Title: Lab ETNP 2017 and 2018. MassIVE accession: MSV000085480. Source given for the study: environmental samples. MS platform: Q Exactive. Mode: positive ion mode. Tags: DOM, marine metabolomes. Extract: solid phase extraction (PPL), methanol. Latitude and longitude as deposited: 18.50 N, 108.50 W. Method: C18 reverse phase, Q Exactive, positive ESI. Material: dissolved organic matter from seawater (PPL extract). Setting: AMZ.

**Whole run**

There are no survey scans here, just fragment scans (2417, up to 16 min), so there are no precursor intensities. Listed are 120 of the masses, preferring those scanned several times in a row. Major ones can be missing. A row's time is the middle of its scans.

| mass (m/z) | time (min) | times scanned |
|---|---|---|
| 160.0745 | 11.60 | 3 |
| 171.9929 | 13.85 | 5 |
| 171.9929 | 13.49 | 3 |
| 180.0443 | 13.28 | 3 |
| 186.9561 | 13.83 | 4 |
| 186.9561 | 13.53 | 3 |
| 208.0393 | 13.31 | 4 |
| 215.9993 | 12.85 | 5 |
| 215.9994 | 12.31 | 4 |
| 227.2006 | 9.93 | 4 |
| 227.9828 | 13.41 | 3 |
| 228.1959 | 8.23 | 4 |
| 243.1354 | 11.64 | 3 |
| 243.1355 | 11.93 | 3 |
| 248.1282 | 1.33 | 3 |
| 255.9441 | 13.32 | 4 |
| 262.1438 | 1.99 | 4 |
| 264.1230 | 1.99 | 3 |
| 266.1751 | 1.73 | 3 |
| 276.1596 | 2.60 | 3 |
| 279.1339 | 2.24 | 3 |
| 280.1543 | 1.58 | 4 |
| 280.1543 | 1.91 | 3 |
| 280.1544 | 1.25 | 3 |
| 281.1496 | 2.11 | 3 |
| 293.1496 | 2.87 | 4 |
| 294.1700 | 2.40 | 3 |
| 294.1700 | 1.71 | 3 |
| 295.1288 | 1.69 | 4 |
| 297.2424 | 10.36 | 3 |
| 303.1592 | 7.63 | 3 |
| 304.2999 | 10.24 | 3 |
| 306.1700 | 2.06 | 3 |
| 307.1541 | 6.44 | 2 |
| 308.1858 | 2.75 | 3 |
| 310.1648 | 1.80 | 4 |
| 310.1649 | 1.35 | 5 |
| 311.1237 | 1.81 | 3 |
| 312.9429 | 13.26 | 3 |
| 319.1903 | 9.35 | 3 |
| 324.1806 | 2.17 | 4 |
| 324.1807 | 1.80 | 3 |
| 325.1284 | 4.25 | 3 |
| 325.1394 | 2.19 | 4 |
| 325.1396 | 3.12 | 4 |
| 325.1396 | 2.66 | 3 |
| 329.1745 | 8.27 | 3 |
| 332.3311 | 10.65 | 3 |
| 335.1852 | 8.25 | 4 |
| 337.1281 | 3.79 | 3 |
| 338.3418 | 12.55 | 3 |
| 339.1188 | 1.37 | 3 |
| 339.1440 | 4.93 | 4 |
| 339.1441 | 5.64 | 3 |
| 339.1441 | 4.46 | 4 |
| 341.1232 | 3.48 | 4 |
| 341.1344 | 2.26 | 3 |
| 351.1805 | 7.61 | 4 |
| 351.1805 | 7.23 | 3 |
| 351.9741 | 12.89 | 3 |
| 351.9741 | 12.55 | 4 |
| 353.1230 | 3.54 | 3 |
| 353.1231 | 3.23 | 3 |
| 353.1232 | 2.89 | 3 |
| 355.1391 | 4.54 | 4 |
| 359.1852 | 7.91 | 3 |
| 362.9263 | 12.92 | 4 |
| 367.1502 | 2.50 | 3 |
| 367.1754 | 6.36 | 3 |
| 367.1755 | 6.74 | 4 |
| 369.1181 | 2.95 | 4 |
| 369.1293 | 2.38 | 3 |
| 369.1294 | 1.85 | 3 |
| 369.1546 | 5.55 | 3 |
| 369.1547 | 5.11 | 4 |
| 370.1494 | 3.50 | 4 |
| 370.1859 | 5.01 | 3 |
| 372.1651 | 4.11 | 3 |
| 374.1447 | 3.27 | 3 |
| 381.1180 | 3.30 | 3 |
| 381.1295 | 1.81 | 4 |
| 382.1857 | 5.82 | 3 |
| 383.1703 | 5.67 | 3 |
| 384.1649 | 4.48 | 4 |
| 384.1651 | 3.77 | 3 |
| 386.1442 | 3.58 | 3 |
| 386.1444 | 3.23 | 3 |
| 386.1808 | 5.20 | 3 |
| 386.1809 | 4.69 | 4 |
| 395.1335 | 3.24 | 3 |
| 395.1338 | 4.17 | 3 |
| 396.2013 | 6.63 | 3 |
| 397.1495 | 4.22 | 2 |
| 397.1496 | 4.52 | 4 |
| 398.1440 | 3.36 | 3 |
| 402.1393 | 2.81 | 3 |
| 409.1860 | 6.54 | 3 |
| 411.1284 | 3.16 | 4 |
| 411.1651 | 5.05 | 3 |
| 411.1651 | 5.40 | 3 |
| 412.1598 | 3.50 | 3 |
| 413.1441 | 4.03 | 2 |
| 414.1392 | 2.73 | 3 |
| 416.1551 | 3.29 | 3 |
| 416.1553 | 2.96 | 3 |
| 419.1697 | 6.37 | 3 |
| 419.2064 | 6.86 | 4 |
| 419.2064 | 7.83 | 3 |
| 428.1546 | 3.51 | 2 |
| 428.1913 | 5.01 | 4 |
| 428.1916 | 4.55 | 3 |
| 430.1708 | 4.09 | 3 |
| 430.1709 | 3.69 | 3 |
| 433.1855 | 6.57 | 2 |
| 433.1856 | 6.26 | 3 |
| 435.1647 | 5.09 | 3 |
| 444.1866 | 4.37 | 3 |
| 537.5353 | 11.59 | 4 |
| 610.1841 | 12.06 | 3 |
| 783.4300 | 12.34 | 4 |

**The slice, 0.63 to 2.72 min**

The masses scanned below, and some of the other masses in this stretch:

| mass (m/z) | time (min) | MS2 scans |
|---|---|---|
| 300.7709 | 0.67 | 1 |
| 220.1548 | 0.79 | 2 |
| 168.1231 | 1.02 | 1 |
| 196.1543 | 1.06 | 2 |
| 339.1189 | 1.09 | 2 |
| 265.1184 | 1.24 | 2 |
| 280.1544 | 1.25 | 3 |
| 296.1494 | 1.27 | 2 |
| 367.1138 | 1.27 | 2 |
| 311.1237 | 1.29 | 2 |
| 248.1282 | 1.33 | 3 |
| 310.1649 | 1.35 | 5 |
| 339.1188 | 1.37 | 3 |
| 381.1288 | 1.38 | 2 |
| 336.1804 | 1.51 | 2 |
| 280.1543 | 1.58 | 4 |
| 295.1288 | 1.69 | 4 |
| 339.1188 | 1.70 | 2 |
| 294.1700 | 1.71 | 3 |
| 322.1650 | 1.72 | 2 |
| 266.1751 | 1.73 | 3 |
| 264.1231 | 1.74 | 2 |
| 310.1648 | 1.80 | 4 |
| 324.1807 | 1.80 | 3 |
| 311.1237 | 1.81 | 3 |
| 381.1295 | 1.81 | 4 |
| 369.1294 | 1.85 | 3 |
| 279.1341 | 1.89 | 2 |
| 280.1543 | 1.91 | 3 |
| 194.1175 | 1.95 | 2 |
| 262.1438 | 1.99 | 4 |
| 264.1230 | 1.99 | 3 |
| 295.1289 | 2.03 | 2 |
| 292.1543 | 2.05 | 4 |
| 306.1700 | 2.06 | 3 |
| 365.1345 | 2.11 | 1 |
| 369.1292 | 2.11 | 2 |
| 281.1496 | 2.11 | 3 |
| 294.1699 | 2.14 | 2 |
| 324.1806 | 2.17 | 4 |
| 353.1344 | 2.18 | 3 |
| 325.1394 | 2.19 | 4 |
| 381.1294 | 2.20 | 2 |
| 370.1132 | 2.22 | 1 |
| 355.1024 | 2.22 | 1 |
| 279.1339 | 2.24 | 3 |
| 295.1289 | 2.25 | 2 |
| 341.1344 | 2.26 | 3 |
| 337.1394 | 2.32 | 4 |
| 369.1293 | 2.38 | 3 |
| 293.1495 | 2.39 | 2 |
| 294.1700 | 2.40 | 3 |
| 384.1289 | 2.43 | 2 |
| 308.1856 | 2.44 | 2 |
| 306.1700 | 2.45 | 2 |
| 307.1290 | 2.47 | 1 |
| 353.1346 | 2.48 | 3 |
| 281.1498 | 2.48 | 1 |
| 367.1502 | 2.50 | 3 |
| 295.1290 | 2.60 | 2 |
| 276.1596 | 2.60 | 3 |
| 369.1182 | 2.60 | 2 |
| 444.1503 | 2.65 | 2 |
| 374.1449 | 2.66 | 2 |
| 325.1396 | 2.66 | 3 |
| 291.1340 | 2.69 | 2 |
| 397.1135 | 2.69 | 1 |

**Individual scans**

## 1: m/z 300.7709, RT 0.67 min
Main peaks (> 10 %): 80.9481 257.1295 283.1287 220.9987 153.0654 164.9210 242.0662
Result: Likely inorganic or metal-containing ion. A better scan would help confirm this.

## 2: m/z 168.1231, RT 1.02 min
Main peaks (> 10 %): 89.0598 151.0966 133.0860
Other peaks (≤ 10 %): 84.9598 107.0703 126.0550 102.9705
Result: [M+NH4]+ of C6H14O4, probably Triethylene glycol, OCCOCCOCCO.
Peaks: 151.0966 = C6H15O4+ (NH3 lost); 133.0860 = C6H13O3+ (H2O + NH3 lost); 107.0703 = C4H11O3+ from *OCCOCCO; 89.0598 = C4H9O2+ from *CCOCCO
Possible structures for C6H14O4 [M+NH4]+ (probability): Triethylene glycol, OCCOCCOCCO (0.81); other (0.19)

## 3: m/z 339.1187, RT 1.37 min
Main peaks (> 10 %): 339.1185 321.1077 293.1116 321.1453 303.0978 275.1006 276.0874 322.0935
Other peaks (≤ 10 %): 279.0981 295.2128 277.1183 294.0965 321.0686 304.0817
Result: C15H19N2O7+; most likely C15H18N2O7 as [M+H]+. No structure assigned.
Peaks: 339.1185 = C15H19N2O7+ (precursor); 321.1077 = C15H17N2O6+ (H2O lost); 304.0817 = C15H14NO6+ (H2O + NH3 lost); 303.0978 = C15H15N2O5+ (2 H2O lost); 294.0965 = C14H16NO6+ (CH3NO lost); 279.0981 = C13H15N2O5+ (C2H4O2 lost); 277.1183 = C14H17N2O4+ (CH2O3 lost); 276.0874 = C14H14NO5+ (CH5NO2 lost); 275.1006 = C11H17NO7+•

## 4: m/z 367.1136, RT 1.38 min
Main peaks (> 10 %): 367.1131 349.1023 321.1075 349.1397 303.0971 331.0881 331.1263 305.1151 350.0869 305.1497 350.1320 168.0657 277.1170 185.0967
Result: Ion formula C16H19N2O8+; adduct and structure open. A better scan would help confirm this.
Peaks: 367.1131 = C16H19N2O8+ (precursor); 350.0869 = C16H16NO8+ (NH3 lost); 349.1023 = C16H17N2O7+ (H2O lost); 321.1075 = C15H17N2O6+ (CH2O2 lost); 303.0971 = C15H15N2O5+ (CH2O2 + H2O lost); 185.0967 = C13H13O+ (C3H6N2O7 lost); 168.0657 = C8H10NO3+ (C8H9NO5 lost)

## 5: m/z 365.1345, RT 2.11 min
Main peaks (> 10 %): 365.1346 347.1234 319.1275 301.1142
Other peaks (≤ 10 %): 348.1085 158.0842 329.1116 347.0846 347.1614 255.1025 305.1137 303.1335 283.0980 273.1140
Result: Best ion formula, uncertain: C17H21N2O7+.
Peaks: 365.1346 = C17H21N2O7+ (precursor); 348.1085 = C17H18NO7+ (NH3 lost); 347.1234 = C17H19N2O6+ (H2O lost); 305.1137 = C15H17N2O5+ (C2H4O2 lost); 303.1335 = C16H19N2O4+ (CH2O3 lost); 255.1025 = C16H15O3+ (CH6N2O4 lost); 158.0842 = C10H10N2+•

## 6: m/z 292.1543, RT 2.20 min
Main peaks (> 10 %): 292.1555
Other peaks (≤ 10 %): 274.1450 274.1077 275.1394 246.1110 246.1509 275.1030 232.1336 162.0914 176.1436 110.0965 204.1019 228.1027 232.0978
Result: C16H22NO4+; most likely C16H21NO4 as [M+H]+. No structure assigned.
Peaks: 292.1555 = C16H22NO4+ (precursor); 232.1336 = C14H18NO2+ (C2H4O2 lost); 232.0978 = C13H14NO3+ (C3H8O lost); 228.1027 = C14H14NO2+; 204.1019 = C12H14NO2+ (C4H8O2 lost); 176.1436 = C12H18N+ (C4H4O4 lost); 162.0914 = C10H12NO+ (C6H10O3 lost); 110.0965 = C7H12N+ (C9H10O4 lost)
Possible structures for C16H21NO4 [M+H]+ (probability): 4-cyano-4-(3,4-dimethoxyphenyl)-5-methylhexanoic acid, COc1ccc(C(C#N)(CCC(=O)O)C(C)C)cc1OC (0.14); CC(=O)N1CC(C)Oc2ccc(CCCCC(=O)O)cc21 (0.03); other (0.83)

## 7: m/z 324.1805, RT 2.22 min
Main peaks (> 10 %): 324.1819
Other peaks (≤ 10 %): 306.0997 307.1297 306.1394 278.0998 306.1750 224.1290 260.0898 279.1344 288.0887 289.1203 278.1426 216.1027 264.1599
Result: Best ion formula, uncertain: C17H26NO5+. A better scan would help confirm this.

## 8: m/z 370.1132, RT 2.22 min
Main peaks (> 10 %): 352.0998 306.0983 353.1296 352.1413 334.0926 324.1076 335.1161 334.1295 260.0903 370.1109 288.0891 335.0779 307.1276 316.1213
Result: Best ion formula, uncertain: C16H20NO9+.

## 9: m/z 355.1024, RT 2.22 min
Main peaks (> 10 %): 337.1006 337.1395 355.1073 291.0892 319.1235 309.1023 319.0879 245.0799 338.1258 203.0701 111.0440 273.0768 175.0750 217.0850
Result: Probably not a sample metabolite as such: calcium adduct ion, CaC14H23N2O4S+.

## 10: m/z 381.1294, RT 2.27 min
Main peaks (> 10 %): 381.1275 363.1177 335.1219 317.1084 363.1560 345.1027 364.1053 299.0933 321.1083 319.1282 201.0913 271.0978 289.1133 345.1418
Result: Best ion formula, uncertain: C17H21N2O8+. A better scan would help confirm this.
Peaks: 381.1275 = C17H21N2O8+ (precursor); 363.1177 = C17H19N2O7+ (H2O lost); 321.1083 = C15H17N2O6+ (C2H4O2 lost); 319.1282 = C16H19N2O5+ (CH2O3 lost); 201.0913 = C13H13O2+ (C4H8N2O6 lost)

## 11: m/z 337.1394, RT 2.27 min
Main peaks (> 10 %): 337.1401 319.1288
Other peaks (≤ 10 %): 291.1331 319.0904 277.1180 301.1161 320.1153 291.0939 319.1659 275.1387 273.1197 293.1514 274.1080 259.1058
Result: Best ion formula, uncertain: C16H21N2O6+.
Peaks: 337.1401 = C16H21N2O6+ (precursor); 319.1288 = C16H19N2O5+ (H2O lost); 291.1331 = C15H19N2O4+ (CH2O2 lost); 277.1180 = C14H17N2O4+ (C2H4O2 lost); 275.1387 = C15H19N2O3+ (CH2O3 lost); 274.1080 = C15H16NO4+ (CH5NO2 lost)

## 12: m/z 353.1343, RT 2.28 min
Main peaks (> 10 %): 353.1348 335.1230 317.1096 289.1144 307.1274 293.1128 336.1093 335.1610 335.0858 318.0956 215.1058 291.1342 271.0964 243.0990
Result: Best ion formula, uncertain: C16H21N2O7+.
Peaks: 353.1348 = C16H21N2O7+ (precursor); 335.1230 = C16H19N2O6+ (H2O lost); 293.1128 = C14H17N2O5+ (C2H4O2 lost); 291.1342 = C15H19N2O4+ (CH2O3 lost); 215.1058 = C14H15O2+ (C2H6N2O5 lost)

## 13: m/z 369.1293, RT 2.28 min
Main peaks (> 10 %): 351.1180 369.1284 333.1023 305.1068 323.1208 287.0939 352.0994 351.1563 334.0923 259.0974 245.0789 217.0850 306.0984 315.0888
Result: Ion formula C16H21N2O8+; adduct and structure open. A better scan would help confirm this.
Peaks: 369.1284 = C16H21N2O8+ (precursor); 351.1180 = C16H19N2O7+ (H2O lost); 334.0923 = C16H16NO7+ (H2O + NH3 lost); 259.0974 = C15H15O4+ (CH6N2O4 lost)

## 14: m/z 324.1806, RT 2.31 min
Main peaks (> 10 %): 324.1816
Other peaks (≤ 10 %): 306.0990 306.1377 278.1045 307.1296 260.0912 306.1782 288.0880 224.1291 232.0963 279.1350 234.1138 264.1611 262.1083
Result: Best ion formula, uncertain: C17H26NO5+. A better scan would help confirm this.

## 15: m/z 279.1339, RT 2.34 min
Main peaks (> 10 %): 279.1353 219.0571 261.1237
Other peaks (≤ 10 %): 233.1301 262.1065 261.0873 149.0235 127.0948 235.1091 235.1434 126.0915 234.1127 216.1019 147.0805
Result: Ion formula C14H19N2O4+; adduct and structure open. A better scan would help confirm this.

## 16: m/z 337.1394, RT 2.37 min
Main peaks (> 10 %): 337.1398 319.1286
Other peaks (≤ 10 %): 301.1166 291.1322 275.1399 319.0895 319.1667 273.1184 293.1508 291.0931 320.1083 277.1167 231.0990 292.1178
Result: Best ion formula, uncertain: C16H21N2O6+.

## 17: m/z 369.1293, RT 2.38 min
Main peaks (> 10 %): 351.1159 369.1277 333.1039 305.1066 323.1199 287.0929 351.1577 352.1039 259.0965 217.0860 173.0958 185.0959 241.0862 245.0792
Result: Ion formula C16H21N2O8+; adduct and structure open.

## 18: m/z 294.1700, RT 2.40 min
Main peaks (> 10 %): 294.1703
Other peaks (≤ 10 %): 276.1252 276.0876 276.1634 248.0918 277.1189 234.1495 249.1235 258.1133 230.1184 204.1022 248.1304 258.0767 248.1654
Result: Ion formula C16H24NO4+; adduct and structure open. A better scan would help confirm this.

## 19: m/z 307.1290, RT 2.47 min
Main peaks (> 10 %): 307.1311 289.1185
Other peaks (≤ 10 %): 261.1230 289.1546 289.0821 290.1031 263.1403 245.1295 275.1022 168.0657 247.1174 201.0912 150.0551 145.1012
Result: Mass differences fit NH3 to 290.1031, H2O to 289.1185, CO2 to 263.1403, CH2O2 to 261.1230. Small ions: 168.0657 C8H10NO3+, 145.1012 C11H13+. Formula: undetermined. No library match.

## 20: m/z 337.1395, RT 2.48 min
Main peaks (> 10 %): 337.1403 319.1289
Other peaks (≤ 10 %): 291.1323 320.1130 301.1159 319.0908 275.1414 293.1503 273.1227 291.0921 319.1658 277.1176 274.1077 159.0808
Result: Best ion formula, uncertain: C16H21N2O6+.
Peaks: 337.1403 = C16H21N2O6+ (precursor); 320.1130 = C16H18NO6+ (NH3 lost); 319.1289 = C16H19N2O5+ (H2O lost); 293.1503 = C15H21N2O4+ (CO2 lost); 277.1176 = C14H17N2O4+ (C2H4O2 lost); 274.1077 = C15H16NO4+ (CH5NO2 lost); 273.1227 = C15H17N2O3+ (CH2O2 + H2O lost); 159.0808 = C11H11O+ (C5H10N2O5 lost)

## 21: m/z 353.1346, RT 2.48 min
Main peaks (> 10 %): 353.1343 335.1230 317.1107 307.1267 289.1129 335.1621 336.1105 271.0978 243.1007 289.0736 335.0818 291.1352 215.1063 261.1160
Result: Ion formula C16H21N2O7+; adduct and structure open. A better scan would help confirm this.

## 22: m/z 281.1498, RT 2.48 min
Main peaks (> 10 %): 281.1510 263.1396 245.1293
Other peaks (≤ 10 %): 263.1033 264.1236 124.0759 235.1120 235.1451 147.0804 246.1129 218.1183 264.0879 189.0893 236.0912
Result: Ion formula C14H21N2O4+; adduct and structure open. A better scan would help confirm this.
Peaks: 281.1510 = C14H21N2O4+ (precursor); 264.1236 = C14H18NO4+ (NH3 lost); 263.1396 = C14H19N2O3+ (H2O lost); 246.1129 = C14H16NO3+ (H2O + NH3 lost); 245.1293 = C14H17N2O2+ (2 H2O lost); 236.0912 = C12H14NO4+ (C2H7N lost); 235.1451 = C13H19N2O2+ (CH2O2 lost); 218.1183 = C13H16NO2+ (CH5NO2 lost); 147.0804 = C10H11O+ (C4H10N2O3 lost); 124.0759 = C7H10NO+ (C7H11NO3 lost)

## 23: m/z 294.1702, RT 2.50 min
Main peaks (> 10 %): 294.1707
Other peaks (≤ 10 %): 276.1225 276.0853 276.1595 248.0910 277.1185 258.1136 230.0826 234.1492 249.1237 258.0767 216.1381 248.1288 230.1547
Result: Ion formula C16H24NO4+; adduct and structure open. A better scan would help confirm this.
Peaks: 294.1707 = C16H24NO4+ (precursor); 276.1595 = C16H22NO3+ (H2O lost); 248.1288 = C14H18NO3+ (C2H6O lost); 234.1492 = C14H20NO2+ (C2H4O2 lost); 230.1547 = C15H20NO+ (CH2O2 + H2O lost); 216.1381 = C14H18NO+ (C2H6O3 lost)

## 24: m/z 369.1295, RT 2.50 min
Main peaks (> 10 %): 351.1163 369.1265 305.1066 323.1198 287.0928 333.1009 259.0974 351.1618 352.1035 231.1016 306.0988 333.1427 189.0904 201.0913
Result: Mass differences fit NH3 to 352.1035. Formula: undetermined. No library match.

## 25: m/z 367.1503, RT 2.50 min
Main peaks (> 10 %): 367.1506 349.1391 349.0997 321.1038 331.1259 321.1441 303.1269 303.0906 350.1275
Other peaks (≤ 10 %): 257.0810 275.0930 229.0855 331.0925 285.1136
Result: C17H23N2O7+; most likely C17H22N2O7 as [M+H]+. No structure assigned. A better scan would help confirm this.
Peaks: 367.1506 = C17H23N2O7+ (precursor); 349.1391 = C17H21N2O6+ (H2O lost); 321.1441 = C16H21N2O5+ (CH2O2 lost); 257.0810 = C15H13O4+; 229.0855 = C14H13O3+ (C3H10N2O4 lost)

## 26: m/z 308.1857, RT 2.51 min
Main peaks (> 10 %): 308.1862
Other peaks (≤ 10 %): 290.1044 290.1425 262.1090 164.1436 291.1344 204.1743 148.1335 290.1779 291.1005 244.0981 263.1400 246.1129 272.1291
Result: Best ion formula, uncertain: C17H26NO4+. A better scan would help confirm this.

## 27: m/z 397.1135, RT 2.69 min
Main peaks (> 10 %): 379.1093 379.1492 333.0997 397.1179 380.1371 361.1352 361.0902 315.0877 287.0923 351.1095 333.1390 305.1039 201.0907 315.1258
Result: Best ion formula, uncertain: C18H21O10+.

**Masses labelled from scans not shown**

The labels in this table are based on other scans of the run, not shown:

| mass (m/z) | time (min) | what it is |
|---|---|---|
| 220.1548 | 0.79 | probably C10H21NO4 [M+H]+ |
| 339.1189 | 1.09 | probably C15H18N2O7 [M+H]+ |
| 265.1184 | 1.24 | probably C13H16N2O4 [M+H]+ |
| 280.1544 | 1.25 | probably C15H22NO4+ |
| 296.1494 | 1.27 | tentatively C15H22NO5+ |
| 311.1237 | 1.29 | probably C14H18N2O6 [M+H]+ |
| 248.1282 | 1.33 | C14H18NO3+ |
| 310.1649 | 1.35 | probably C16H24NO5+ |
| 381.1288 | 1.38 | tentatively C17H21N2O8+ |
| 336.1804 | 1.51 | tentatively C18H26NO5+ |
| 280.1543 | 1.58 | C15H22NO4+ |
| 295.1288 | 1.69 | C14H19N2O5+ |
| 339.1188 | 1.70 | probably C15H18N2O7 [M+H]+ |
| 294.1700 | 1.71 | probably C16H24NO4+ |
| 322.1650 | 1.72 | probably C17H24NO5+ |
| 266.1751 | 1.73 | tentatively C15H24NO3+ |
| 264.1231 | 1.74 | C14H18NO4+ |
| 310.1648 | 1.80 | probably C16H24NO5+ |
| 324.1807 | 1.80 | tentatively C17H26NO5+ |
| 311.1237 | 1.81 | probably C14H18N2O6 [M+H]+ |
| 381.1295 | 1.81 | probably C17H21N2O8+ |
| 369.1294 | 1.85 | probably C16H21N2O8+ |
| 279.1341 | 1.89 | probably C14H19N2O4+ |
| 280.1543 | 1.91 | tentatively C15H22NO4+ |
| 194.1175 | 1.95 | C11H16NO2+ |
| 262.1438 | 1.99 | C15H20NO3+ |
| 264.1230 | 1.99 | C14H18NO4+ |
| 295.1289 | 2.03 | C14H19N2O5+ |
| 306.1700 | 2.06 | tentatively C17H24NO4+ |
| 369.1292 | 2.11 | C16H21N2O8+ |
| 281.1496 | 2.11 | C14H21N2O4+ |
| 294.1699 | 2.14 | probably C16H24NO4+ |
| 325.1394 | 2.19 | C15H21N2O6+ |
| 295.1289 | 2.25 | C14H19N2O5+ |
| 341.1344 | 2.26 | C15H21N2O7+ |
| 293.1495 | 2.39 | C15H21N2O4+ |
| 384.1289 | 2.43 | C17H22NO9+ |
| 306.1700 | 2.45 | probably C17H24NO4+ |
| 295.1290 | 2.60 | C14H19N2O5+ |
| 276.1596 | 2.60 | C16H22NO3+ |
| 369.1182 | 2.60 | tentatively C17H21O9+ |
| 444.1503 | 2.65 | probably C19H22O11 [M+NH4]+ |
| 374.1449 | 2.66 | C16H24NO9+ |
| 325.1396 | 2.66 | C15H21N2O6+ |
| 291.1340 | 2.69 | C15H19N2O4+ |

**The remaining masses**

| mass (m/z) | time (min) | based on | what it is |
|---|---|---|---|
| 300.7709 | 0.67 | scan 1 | probably an inorganic or metal-containing ion |
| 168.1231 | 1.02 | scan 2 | likely Triethylene glycol, C6H14O4 [M+NH4]+, usually a lab contaminant |
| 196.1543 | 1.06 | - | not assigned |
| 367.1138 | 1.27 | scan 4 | probably C16H19N2O8+ |
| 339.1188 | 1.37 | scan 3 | probably C15H18N2O7 [M+H]+ |
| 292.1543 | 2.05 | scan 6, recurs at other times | probably C16H21NO4 [M+H]+ (perhaps background, or a peak's tail) |
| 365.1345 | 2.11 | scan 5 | tentatively C17H21N2O7+ |
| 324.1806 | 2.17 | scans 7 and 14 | tentatively C17H26NO5+ |
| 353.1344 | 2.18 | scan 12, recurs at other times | tentatively C16H21N2O7+ (perhaps background, or a peak's tail) |
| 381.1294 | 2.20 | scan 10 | tentatively C17H21N2O8+ |
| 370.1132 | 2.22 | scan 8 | tentatively C16H20NO9+ |
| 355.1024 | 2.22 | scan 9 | probably a calcium adduct ion |
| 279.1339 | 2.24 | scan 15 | probably C14H19N2O4+ |
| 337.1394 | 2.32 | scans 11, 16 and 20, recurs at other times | tentatively C16H21N2O6+ (perhaps background, or a peak's tail) |
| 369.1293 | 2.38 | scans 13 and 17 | probably C16H21N2O8+ |
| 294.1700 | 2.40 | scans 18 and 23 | probably C16H24NO4+ |
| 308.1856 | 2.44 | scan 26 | tentatively C17H26NO4+ |
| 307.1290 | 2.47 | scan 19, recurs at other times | not assigned (perhaps background, or a peak's tail) |
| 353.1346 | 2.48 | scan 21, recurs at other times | probably C16H21N2O7+ (perhaps background, or a peak's tail) |
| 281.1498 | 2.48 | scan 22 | probably C14H21N2O4+ |
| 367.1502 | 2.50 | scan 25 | probably C17H22N2O7 [M+H]+ |
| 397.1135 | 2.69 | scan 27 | tentatively C18H21O10+ |